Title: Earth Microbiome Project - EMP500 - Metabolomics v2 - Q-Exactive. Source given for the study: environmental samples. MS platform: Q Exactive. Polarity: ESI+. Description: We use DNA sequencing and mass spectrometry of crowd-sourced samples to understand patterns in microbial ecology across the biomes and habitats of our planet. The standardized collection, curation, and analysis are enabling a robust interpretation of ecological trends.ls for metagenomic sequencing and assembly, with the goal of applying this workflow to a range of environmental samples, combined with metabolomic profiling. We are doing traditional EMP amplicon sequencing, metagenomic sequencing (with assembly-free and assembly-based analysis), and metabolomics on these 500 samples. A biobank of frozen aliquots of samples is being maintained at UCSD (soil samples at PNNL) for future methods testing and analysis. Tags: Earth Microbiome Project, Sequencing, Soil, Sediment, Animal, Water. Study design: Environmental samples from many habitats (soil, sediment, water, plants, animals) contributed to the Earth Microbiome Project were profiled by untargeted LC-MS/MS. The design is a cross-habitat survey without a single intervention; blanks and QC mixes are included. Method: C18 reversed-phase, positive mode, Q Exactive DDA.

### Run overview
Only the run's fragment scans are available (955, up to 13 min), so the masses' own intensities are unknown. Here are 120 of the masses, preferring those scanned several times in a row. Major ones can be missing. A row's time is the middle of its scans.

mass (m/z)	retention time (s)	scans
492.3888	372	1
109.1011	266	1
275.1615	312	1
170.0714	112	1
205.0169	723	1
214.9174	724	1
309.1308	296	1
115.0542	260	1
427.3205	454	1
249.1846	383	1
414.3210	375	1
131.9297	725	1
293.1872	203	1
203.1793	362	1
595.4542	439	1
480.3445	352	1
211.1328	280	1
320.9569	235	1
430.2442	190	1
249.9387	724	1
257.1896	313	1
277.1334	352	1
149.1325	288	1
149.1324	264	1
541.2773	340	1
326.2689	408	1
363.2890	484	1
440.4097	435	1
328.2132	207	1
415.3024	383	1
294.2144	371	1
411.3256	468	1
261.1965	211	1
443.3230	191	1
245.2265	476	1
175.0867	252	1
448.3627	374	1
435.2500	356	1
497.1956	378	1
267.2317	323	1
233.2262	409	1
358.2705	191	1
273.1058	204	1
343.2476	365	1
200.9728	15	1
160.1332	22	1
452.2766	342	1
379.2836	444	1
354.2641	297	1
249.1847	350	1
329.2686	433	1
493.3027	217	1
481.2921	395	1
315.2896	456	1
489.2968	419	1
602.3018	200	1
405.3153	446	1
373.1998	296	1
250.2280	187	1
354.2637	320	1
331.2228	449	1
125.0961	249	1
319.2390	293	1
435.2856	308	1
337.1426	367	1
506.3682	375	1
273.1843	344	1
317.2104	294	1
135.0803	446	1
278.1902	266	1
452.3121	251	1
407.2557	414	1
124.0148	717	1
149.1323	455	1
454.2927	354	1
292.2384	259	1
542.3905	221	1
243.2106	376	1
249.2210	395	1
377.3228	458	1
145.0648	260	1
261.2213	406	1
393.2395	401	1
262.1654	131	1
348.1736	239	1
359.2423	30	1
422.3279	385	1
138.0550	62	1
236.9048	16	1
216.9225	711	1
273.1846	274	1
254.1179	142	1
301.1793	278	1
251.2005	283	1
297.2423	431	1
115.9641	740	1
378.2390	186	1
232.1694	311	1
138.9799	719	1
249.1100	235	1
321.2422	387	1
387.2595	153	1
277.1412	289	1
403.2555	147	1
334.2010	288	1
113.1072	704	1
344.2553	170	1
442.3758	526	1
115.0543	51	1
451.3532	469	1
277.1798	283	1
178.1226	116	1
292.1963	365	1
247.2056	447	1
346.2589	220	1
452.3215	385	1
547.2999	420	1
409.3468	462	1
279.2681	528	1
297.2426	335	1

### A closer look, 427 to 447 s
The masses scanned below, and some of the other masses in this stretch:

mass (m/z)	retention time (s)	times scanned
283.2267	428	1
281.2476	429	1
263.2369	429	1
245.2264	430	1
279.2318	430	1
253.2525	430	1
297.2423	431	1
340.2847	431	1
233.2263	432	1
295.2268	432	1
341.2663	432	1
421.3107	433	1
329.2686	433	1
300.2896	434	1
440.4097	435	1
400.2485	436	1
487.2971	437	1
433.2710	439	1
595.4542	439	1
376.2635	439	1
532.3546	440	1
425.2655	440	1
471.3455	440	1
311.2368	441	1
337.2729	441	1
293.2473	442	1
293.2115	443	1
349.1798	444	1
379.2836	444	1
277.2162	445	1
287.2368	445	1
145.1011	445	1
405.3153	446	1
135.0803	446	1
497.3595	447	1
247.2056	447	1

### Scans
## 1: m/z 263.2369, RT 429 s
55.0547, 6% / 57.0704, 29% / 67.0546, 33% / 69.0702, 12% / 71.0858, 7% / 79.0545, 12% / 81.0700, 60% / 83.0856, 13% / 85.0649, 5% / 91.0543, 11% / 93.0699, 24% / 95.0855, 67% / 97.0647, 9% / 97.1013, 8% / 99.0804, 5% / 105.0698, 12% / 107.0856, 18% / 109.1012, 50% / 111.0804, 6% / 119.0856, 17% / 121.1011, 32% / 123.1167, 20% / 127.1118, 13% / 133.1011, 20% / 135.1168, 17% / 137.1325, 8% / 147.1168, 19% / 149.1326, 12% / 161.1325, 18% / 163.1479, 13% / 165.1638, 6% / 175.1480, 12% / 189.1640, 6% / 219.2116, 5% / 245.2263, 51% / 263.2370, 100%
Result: The ion is C18H31O+. Likely class: Fatty Acyls.
Annotated peaks: m/z 263.2370 precursor; m/z 245.2263 C18H29+ (loss of H2O); m/z 219.2116 C16H27+ (loss of C2H4O); m/z 189.1640 C14H21+ (loss of C4H10O); m/z 175.1480 C13H19+ (loss of C5H12O); m/z 165.1638 C12H21+ (loss of C6H10O); m/z 163.1479 C12H19+; m/z 161.1325 C12H17+; m/z 149.1326 C11H17+; m/z 147.1168 C11H15+; m/z 137.1325 C10H17+; m/z 135.1168 C10H15+; m/z 133.1011 C10H13+; m/z 127.1118 C8H15O+; m/z 123.1167 C9H15+; m/z 121.1011 C9H13+; m/z 119.0856 C9H11+; m/z 111.0804 C7H11O+; m/z 109.1012 C8H13+; m/z 107.0856 C8H11+; m/z 105.0698 C8H9+; m/z 99.0804 C6H11O+; m/z 97.1013 C7H13+; m/z 97.0647 C6H9O+; m/z 95.0855 C7H11+; m/z 93.0699 C7H9+; m/z 91.0543 C7H7+; m/z 85.0649 C5H9O+; m/z 83.0856 C6H11+; m/z 81.0700 C6H9+; m/z 79.0545 C6H7+; m/z 71.0858 C5H11+; m/z 69.0702 C5H9+; m/z 67.0546 C5H7+; m/z 57.0704 C4H9+; m/z 55.0547 C4H7+

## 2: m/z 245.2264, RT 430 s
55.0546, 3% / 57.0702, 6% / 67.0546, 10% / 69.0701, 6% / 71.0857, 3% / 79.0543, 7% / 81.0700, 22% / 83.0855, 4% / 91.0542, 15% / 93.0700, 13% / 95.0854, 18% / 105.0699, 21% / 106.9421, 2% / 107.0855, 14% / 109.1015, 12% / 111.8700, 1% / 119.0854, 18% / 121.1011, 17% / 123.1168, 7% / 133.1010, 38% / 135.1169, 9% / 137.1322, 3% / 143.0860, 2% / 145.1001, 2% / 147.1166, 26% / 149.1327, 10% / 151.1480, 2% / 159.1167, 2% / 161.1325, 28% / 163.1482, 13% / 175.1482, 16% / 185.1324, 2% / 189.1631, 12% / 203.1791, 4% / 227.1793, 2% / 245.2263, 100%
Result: The ion is C18H29+.
Annotated peaks: m/z 245.2263 precursor; m/z 203.1791 C15H23+ (loss of C3H6); m/z 189.1631 C14H21+ (loss of C4H8); m/z 175.1482 C13H19+ (loss of C5H10); m/z 163.1482 C12H19+ (loss of C6H10); m/z 161.1325 C12H17+ (loss of C6H12); m/z 159.1167 C12H15+ (loss of C6H14); m/z 151.1480 C11H19+ (loss of C7H10); m/z 149.1327 C11H17+ (loss of C7H12); m/z 147.1166 C11H15+ (loss of C7H14); m/z 137.1322 C10H17+; m/z 135.1169 C10H15+; m/z 133.1010 C10H13+; m/z 123.1168 C9H15+; m/z 121.1011 C9H13+; m/z 119.0854 C9H11+; m/z 109.1015 C8H13+; m/z 107.0855 C8H11+; m/z 105.0699 C8H9+; m/z 95.0854 C7H11+; m/z 93.0700 C7H9+; m/z 91.0542 C7H7+; m/z 83.0855 C6H11+; m/z 81.0700 C6H9+; m/z 79.0543 C6H7+; m/z 71.0857 C5H11+; m/z 69.0701 C5H9+; m/z 67.0546 C5H7+; m/z 57.0702 C4H9+; m/z 55.0546 C4H7+

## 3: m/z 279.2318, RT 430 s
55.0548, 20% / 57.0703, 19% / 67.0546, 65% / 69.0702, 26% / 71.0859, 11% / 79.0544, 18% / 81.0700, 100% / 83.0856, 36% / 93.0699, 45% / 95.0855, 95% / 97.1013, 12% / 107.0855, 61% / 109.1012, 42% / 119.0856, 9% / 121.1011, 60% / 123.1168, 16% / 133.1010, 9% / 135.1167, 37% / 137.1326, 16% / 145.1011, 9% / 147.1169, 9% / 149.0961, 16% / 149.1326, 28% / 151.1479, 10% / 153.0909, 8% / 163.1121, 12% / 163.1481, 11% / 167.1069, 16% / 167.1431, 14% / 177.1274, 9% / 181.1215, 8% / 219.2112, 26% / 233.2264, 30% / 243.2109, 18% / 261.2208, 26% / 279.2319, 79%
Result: The ion is C18H31O2+.
Annotated peaks: m/z 279.2319 precursor; m/z 261.2208 C18H29O+ (loss of H2O); m/z 243.2109 C18H27+ (loss of 2 H2O); m/z 233.2264 C17H29+ (loss of CH2O2); m/z 219.2112 C16H27+ (loss of C2H4O2); m/z 181.1215 C11H17O2+ (loss of C7H14); m/z 177.1274 C12H17O+; m/z 167.1431 C11H19O+; m/z 167.1069 C10H15O2+; m/z 163.1481 C12H19+; m/z 163.1121 C11H15O+; m/z 153.0909 C9H13O2+; m/z 151.1479 C11H19+; m/z 149.1326 C11H17+; m/z 149.0961 C10H13O+; m/z 147.1169 C11H15+; m/z 145.1011 C11H13+; m/z 137.1326 C10H17+; m/z 135.1167 C10H15+; m/z 133.1010 C10H13+; m/z 123.1168 C9H15+; m/z 121.1011 C9H13+; m/z 119.0856 C9H11+; m/z 109.1012 C8H13+; m/z 107.0855 C8H11+; m/z 97.1013 C7H13+; m/z 95.0855 C7H11+; m/z 93.0699 C7H9+; m/z 83.0856 C6H11+; m/z 81.0700 C6H9+; m/z 79.0544 C6H7+; m/z 71.0859 C5H11+; m/z 69.0702 C5H9+; m/z 67.0546 C5H7+; m/z 57.0703 C4H9+; m/z 55.0548 C4H7+

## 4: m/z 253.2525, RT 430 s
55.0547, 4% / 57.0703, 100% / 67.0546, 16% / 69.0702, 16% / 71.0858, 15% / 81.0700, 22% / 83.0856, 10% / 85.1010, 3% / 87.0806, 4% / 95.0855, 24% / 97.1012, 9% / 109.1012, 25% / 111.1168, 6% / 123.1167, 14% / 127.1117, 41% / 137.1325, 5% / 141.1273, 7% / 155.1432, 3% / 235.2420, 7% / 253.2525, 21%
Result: The ion is C17H33O+.
Annotated peaks: m/z 253.2525 precursor; m/z 235.2420 C17H31+ (loss of H2O); m/z 141.1273 C9H17O+; m/z 137.1325 C10H17+; m/z 127.1117 C8H15O+; m/z 123.1167 C9H15+; m/z 111.1168 C8H15+; m/z 109.1012 C8H13+; m/z 97.1012 C7H13+; m/z 95.0855 C7H11+; m/z 87.0806 C5H11O+; m/z 83.0856 C6H11+; m/z 81.0700 C6H9+; m/z 71.0858 C5H11+; m/z 69.0702 C5H9+; m/z 67.0546 C5H7+; m/z 57.0703 C4H9+; m/z 55.0547 C4H7+

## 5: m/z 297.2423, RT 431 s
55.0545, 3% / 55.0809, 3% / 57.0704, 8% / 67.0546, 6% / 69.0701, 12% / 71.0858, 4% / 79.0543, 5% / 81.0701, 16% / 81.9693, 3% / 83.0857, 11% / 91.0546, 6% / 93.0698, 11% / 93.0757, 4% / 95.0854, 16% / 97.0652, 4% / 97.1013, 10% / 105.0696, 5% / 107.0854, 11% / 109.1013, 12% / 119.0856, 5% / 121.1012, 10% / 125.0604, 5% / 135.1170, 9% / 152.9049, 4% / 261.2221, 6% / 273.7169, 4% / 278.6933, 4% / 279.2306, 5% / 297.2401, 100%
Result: [M+H]+ of C18H32O3. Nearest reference: FA 18:2;O; the fit is partial.
Annotated peaks: m/z 297.2401 precursor; m/z 261.2221 C18H29O+ (loss of 2 H2O); m/z 135.1170 C10H15+; m/z 121.1012 C9H13+; m/z 119.0856 C9H11+; m/z 109.1013 C8H13+; m/z 107.0854 C8H11+; m/z 105.0696 C8H9+; m/z 97.1013 C7H13+; m/z 97.0652 C6H9O+; m/z 95.0854 C7H11+; m/z 93.0698 C7H9+; m/z 91.0546 C7H7+; m/z 83.0857 C6H11+; m/z 81.0701 C6H9+; m/z 79.0543 C6H7+; m/z 71.0858 C5H11+; m/z 69.0701 C5H9+; m/z 67.0546 C5H7+; m/z 57.0704 C4H9+; m/z 55.0545 C4H7+

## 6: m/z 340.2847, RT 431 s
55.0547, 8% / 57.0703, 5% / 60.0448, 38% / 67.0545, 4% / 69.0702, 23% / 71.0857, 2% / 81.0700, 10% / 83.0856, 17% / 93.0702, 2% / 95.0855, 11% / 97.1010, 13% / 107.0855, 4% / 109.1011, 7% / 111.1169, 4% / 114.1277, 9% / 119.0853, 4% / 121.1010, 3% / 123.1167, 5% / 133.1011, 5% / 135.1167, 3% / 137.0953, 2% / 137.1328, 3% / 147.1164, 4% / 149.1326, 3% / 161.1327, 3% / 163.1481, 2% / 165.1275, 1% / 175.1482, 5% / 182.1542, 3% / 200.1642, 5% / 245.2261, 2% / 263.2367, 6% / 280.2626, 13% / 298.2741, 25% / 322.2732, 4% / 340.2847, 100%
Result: C20H38NO3+; most likely C20H37NO3 as [M+H]+. No structure assigned.
Annotated peaks: m/z 340.2847 precursor; m/z 322.2732 C20H36NO2+ (loss of H2O); m/z 298.2741 C18H36NO2+ (loss of C2H2O); m/z 280.2626 C18H34NO+ (loss of C2H4O2); m/z 263.2367 C18H31O+ (loss of C2H7NO2); m/z 245.2261 C18H29+; m/z 200.1642 C11H22NO2+; m/z 182.1542 C11H20NO+; m/z 175.1482 C13H19+; m/z 163.1481 C12H19+; m/z 161.1327 C12H17+; m/z 149.1326 C11H17+; m/z 147.1164 C11H15+; m/z 137.1328 C10H17+; m/z 137.0953 C9H13O+; m/z 135.1167 C10H15+; m/z 133.1011 C10H13+; m/z 123.1167 C9H15+; m/z 121.1010 C9H13+; m/z 119.0853 C9H11+; m/z 114.1277 C7H16N+; m/z 111.1169 C8H15+; m/z 109.1011 C8H13+; m/z 107.0855 C8H11+; m/z 97.1010 C7H13+; m/z 95.0855 C7H11+; m/z 93.0702 C7H9+; m/z 83.0856 C6H11+; m/z 81.0700 C6H9+; m/z 71.0857 C5H11+; m/z 69.0702 C5H9+; m/z 67.0545 C5H7+; m/z 60.0448 C2H6NO+; m/z 57.0703 C4H9+; m/z 55.0547 C4H7+

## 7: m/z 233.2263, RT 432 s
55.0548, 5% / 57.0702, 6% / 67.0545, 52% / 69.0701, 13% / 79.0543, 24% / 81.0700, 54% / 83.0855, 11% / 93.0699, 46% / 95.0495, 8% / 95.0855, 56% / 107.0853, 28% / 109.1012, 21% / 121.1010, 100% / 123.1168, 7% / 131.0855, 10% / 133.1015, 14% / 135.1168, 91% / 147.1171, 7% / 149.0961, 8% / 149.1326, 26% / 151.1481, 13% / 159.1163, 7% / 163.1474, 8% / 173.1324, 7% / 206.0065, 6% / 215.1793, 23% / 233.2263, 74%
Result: The ion is C17H29+.
Candidates for C17H30O [M+H-H2O]+, with the chance of each: heptadeca-7,9,12-trien-6-ol, CCCCC=CCC=CC=CC(O)CCCCC: 11%; C=CCCCCCC(O)C=CC=CCCCCC (in silico): 4%; none of these: 85%
Annotated peaks: m/z 233.2263 precursor; m/z 163.1474 C12H19+ (loss of C5H10); m/z 151.1481 C11H19+ (loss of C6H10); m/z 149.1326 C11H17+ (loss of C6H12); m/z 147.1171 C11H15+ (loss of C6H14); m/z 135.1168 C10H15+ (loss of C7H14); m/z 133.1015 C10H13+; m/z 123.1168 C9H15+; m/z 121.1010 C9H13+; m/z 109.1012 C8H13+; m/z 107.0853 C8H11+; m/z 95.0855 C7H11+; m/z 93.0699 C7H9+; m/z 83.0855 C6H11+; m/z 81.0700 C6H9+; m/z 79.0543 C6H7+; m/z 69.0701 C5H9+; m/z 67.0545 C5H7+; m/z 57.0702 C4H9+; m/z 55.0548 C4H7+

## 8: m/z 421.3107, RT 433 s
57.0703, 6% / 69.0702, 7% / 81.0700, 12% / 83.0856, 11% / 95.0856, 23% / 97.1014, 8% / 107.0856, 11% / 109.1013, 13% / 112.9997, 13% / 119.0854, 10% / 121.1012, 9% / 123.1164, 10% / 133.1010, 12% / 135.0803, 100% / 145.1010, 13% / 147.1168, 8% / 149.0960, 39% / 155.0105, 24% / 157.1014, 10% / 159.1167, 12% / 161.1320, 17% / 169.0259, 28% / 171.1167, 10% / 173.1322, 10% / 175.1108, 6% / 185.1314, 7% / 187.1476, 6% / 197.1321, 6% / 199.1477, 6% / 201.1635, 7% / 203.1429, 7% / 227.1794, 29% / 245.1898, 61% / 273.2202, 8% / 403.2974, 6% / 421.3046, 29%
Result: Tentative composition C29H41O2+.
Annotated peaks: m/z 245.1898 C17H25O+; m/z 227.1794 C17H23+; m/z 203.1429 C14H19O+; m/z 201.1635 C15H21+; m/z 199.1477 C15H19+; m/z 197.1321 C15H17+; m/z 187.1476 C14H19+; m/z 175.1108 C12H15O+; m/z 173.1322 C13H17+; m/z 171.1167 C13H15+; m/z 161.1320 C12H17+; m/z 159.1167 C12H15+; m/z 157.1014 C12H13+; m/z 149.0960 C10H13O+; m/z 147.1168 C11H15+; m/z 145.1010 C11H13+; m/z 135.0803 C9H11O+; m/z 133.1010 C10H13+; m/z 123.1164 C9H15+; m/z 121.1012 C9H13+; m/z 119.0854 C9H11+; m/z 109.1013 C8H13+; m/z 107.0856 C8H11+; m/z 97.1014 C7H13+; m/z 95.0856 C7H11+; m/z 83.0856 C6H11+; m/z 81.0700 C6H9+; m/z 69.0702 C5H9+; m/z 57.0703 C4H9+

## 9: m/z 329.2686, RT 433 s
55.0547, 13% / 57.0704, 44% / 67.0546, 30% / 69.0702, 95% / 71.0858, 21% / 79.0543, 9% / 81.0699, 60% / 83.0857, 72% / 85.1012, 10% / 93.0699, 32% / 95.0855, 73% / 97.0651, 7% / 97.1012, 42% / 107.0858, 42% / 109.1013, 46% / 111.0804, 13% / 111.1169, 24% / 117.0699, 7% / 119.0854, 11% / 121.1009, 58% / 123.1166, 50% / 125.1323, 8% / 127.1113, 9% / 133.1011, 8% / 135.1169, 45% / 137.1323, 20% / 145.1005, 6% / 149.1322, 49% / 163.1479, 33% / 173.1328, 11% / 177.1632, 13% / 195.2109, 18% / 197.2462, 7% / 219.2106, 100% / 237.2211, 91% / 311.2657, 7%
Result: C19H37O4+; most likely C19H36O4 as [M+H]+. No structure assigned.
Annotated peaks: m/z 237.2211 C16H29O+ (loss of C3H8O3); m/z 219.2106 C16H27+; m/z 195.2109 C14H27+; m/z 177.1632 C13H21+; m/z 173.1328 C13H17+; m/z 163.1479 C12H19+; m/z 149.1322 C11H17+; m/z 145.1005 C11H13+; m/z 137.1323 C10H17+; m/z 135.1169 C10H15+; m/z 133.1011 C10H13+; m/z 127.1113 C8H15O+; m/z 125.1323 C9H17+; m/z 123.1166 C9H15+; m/z 121.1009 C9H13+; m/z 119.0854 C9H11+; m/z 117.0699 C9H9+; m/z 111.1169 C8H15+; m/z 111.0804 C7H11O+; m/z 109.1013 C8H13+; m/z 107.0858 C8H11+; m/z 97.1012 C7H13+; m/z 97.0651 C6H9O+; m/z 95.0855 C7H11+; m/z 93.0699 C7H9+; m/z 85.1012 C6H13+; m/z 83.0857 C6H11+; m/z 81.0699 C6H9+; m/z 79.0543 C6H7+; m/z 71.0858 C5H11+; m/z 69.0702 C5H9+; m/z 67.0546 C5H7+; m/z 57.0704 C4H9+; m/z 55.0547 C4H7+

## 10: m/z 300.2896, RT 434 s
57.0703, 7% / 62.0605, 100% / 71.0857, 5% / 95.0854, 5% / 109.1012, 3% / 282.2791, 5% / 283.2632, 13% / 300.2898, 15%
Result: Neutral formula C18H37NO2 ([M+H]+); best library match Palmitoylethanolamide, SMILES C(CCCCC)CCCCCCCCCC(=O)NCCO. Chain isomers are possible.
Annotated peaks: m/z 300.2898 precursor; m/z 283.2632 C18H35O2+ (loss of NH3); m/z 282.2791 C18H36NO+ (loss of H2O); m/z 109.1012 C8H13+; m/z 95.0854 C7H11+; m/z 71.0857 C5H11+; m/z 62.0605 C2H8NO+; m/z 57.0703 C4H9+

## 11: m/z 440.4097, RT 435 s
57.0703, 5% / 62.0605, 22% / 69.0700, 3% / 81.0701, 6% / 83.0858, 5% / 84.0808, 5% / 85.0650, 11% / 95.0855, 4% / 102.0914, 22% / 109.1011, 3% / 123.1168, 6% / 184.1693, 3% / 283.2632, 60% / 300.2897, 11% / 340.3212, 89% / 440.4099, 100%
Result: C27H54NO3+; most likely C27H53NO3 as [M+H]+. No structure assigned. Likely class: Fatty Acyls.
Candidates for C27H53NO3 [M+H]+, with the chance of each: CCCCCCCCCCCCCCCC(=O)OCCN1C(C)(C)CC(O)CC1(C)C (in silico): 20%; none of these: 80%
Annotated peaks: m/z 440.4099 precursor; m/z 340.3212 C21H42NO2+; m/z 300.2897 C18H38NO2+; m/z 283.2632 C18H35O2+; m/z 123.1168 C9H15+; m/z 102.0914 C5H12NO+; m/z 95.0855 C7H11+; m/z 85.0650 C5H9O+; m/z 84.0808 C5H10N+; m/z 83.0858 C6H11+; m/z 81.0701 C6H9+; m/z 62.0605 C2H8NO+; m/z 57.0703 C4H9+

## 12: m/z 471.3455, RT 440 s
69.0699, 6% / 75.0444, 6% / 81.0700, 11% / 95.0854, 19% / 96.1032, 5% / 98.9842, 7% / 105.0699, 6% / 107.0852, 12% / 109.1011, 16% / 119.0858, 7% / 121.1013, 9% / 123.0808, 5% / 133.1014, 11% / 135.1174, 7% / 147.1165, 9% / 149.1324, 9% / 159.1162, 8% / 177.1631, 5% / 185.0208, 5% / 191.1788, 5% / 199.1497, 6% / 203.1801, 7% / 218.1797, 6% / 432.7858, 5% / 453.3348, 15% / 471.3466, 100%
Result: The ion is C30H47O4+.
Annotated peaks: m/z 471.3466 precursor; m/z 453.3348 C30H45O3+ (loss of H2O); m/z 203.1801 C15H23+; m/z 191.1788 C14H23+; m/z 177.1631 C13H21+; m/z 159.1162 C12H15+; m/z 149.1324 C11H17+; m/z 147.1165 C11H15+; m/z 135.1174 C10H15+; m/z 133.1014 C10H13+; m/z 123.0808 C8H11O+; m/z 121.1013 C9H13+; m/z 119.0858 C9H11+; m/z 109.1011 C8H13+; m/z 107.0852 C8H11+; m/z 105.0699 C8H9+; m/z 95.0854 C7H11+; m/z 81.0700 C6H9+; m/z 75.0444 C3H7O2+; m/z 69.0699 C5H9+

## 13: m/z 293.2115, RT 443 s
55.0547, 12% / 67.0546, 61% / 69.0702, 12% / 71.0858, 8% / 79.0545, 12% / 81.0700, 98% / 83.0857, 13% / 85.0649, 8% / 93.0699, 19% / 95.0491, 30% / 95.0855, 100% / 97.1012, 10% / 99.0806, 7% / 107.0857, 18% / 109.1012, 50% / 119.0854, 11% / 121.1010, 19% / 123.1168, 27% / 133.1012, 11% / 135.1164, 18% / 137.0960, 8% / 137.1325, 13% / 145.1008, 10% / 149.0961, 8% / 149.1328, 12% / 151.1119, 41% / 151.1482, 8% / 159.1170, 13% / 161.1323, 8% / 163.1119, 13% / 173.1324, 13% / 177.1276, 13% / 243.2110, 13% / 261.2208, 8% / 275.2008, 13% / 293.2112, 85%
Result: The ion is C18H29O3+.
Annotated peaks: m/z 293.2112 precursor; m/z 275.2008 C18H27O2+ (loss of H2O); m/z 177.1276 C12H17O+; m/z 173.1324 C13H17+; m/z 163.1119 C11H15O+; m/z 161.1323 C12H17+; m/z 159.1170 C12H15+; m/z 151.1482 C11H19+; m/z 151.1119 C10H15O+; m/z 149.1328 C11H17+; m/z 149.0961 C10H13O+; m/z 145.1008 C11H13+; m/z 137.1325 C10H17+; m/z 137.0960 C9H13O+; m/z 135.1164 C10H15+; m/z 133.1012 C10H13+; m/z 123.1168 C9H15+; m/z 121.1010 C9H13+; m/z 119.0854 C9H11+; m/z 109.1012 C8H13+; m/z 107.0857 C8H11+; m/z 99.0806 C6H11O+; m/z 97.1012 C7H13+; m/z 95.0855 C7H11+; m/z 95.0491 C6H7O+; m/z 93.0699 C7H9+; m/z 85.0649 C5H9O+; m/z 83.0857 C6H11+; m/z 81.0700 C6H9+; m/z 79.0545 C6H7+; m/z 71.0858 C5H11+; m/z 69.0702 C5H9+; m/z 67.0546 C5H7+; m/z 55.0547 C4H7+

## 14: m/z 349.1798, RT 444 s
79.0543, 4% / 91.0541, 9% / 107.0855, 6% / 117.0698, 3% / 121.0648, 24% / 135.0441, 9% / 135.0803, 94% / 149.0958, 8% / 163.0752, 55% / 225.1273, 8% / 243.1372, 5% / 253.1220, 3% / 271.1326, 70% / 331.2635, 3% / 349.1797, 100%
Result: The ion is C23H25O3+.
Annotated peaks: m/z 349.1797 precursor; m/z 271.1326 C17H19O3+ (loss of C6H6); m/z 243.1372 C16H19O2+; m/z 225.1273 C16H17O+; m/z 163.0752 C10H11O2+; m/z 149.0958 C10H13O+; m/z 135.0803 C9H11O+; m/z 135.0441 C8H7O2+; m/z 121.0648 C8H9O+; m/z 107.0855 C8H11+; m/z 91.0541 C7H7+

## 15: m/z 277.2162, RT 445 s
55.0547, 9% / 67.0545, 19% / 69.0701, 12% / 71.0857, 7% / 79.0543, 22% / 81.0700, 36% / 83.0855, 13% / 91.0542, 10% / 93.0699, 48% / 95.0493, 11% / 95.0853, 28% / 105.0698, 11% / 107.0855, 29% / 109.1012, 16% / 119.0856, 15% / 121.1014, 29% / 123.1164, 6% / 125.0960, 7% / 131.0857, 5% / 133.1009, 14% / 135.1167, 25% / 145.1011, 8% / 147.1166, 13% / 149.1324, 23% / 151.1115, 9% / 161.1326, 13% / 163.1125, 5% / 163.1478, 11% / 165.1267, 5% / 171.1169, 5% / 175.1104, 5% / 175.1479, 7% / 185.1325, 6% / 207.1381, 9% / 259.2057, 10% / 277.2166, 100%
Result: The ion is C18H29O2+.
Annotated peaks: m/z 277.2166 precursor; m/z 259.2057 C18H27O+ (loss of H2O); m/z 207.1381 C13H19O2+ (loss of C5H10); m/z 175.1479 C13H19+; m/z 165.1267 C11H17O+; m/z 163.1478 C12H19+; m/z 163.1125 C11H15O+; m/z 161.1326 C12H17+; m/z 151.1115 C10H15O+; m/z 149.1324 C11H17+; m/z 147.1166 C11H15+; m/z 145.1011 C11H13+; m/z 135.1167 C10H15+; m/z 133.1009 C10H13+; m/z 131.0857 C10H11+; m/z 125.0960 C8H13O+; m/z 123.1164 C9H15+; m/z 121.1014 C9H13+; m/z 119.0856 C9H11+; m/z 109.1012 C8H13+; m/z 107.0855 C8H11+; m/z 105.0698 C8H9+; m/z 95.0853 C7H11+; m/z 95.0493 C6H7O+; m/z 93.0699 C7H9+; m/z 91.0542 C7H7+; m/z 83.0855 C6H11+; m/z 81.0700 C6H9+; m/z 79.0543 C6H7+; m/z 71.0857 C5H11+; m/z 69.0701 C5H9+; m/z 67.0545 C5H7+; m/z 55.0547 C4H7+

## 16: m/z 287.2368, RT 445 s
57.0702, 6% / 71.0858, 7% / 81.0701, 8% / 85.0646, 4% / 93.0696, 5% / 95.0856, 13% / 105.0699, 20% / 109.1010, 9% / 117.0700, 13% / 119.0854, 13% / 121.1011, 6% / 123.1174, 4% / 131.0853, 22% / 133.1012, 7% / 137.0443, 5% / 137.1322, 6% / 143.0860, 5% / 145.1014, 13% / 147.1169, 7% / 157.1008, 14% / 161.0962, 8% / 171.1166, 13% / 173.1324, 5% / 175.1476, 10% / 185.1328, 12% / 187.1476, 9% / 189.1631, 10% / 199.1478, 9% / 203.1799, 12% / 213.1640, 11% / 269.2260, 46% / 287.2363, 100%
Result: The ion is C20H31O+.
Annotated peaks: m/z 287.2363 precursor; m/z 269.2260 C20H29+ (loss of H2O); m/z 213.1640 C16H21+ (loss of C4H10O); m/z 203.1799 C15H23+ (loss of C5H8O); m/z 199.1478 C15H19+ (loss of C5H12O); m/z 189.1631 C14H21+ (loss of C6H10O); m/z 187.1476 C14H19+; m/z 185.1328 C14H17+; m/z 175.1476 C13H19+; m/z 173.1324 C13H17+; m/z 171.1166 C13H15+; m/z 161.0962 C11H13O+; m/z 157.1008 C12H13+; m/z 147.1169 C11H15+; m/z 145.1014 C11H13+; m/z 143.0860 C11H11+; m/z 137.1322 C10H17+; m/z 133.1012 C10H13+; m/z 131.0853 C10H11+; m/z 123.1174 C9H15+; m/z 121.1011 C9H13+; m/z 119.0854 C9H11+; m/z 117.0700 C9H9+; m/z 109.1010 C8H13+; m/z 105.0699 C8H9+; m/z 95.0856 C7H11+; m/z 93.0696 C7H9+; m/z 85.0646 C5H9O+; m/z 81.0701 C6H9+; m/z 71.0858 C5H11+; m/z 57.0702 C4H9+

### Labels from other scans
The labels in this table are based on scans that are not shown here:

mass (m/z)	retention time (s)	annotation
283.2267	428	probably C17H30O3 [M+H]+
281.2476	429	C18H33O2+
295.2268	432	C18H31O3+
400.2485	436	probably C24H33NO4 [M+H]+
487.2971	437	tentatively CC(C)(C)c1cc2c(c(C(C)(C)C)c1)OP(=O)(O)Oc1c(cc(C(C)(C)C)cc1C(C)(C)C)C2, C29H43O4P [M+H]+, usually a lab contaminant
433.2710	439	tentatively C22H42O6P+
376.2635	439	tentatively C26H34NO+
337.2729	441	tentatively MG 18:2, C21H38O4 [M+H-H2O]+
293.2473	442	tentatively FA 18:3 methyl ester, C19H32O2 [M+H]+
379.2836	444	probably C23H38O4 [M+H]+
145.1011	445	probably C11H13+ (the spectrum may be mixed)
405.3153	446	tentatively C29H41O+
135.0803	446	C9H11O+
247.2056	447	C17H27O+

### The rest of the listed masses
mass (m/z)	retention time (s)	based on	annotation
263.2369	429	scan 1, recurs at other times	C18H31O+ (perhaps background, or a peak's tail)
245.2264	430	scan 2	C18H29+
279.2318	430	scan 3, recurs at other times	C18H31O2+ (perhaps background, or a peak's tail)
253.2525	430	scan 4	C17H33O+
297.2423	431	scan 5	tentatively FA 18:2;O or an isomer, C18H32O3 [M+H]+
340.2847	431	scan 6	probably C20H37NO3 [M+H]+
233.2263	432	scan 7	C17H29+
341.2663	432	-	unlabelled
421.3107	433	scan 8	tentatively C29H41O2+
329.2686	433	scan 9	probably C19H36O4 [M+H]+
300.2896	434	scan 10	putatively Palmitoylethanolamide or an isomer, C18H37NO2 [M+H]+
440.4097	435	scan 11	probably C27H53NO3 [M+H]+
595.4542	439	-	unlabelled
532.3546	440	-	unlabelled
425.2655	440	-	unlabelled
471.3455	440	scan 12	C30H47O4+
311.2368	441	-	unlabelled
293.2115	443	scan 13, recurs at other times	C18H29O3+ (perhaps background, or a peak's tail)
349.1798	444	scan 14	C23H25O3+
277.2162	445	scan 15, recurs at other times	C18H29O2+ (perhaps background, or a peak's tail)
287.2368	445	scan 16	C20H31O+
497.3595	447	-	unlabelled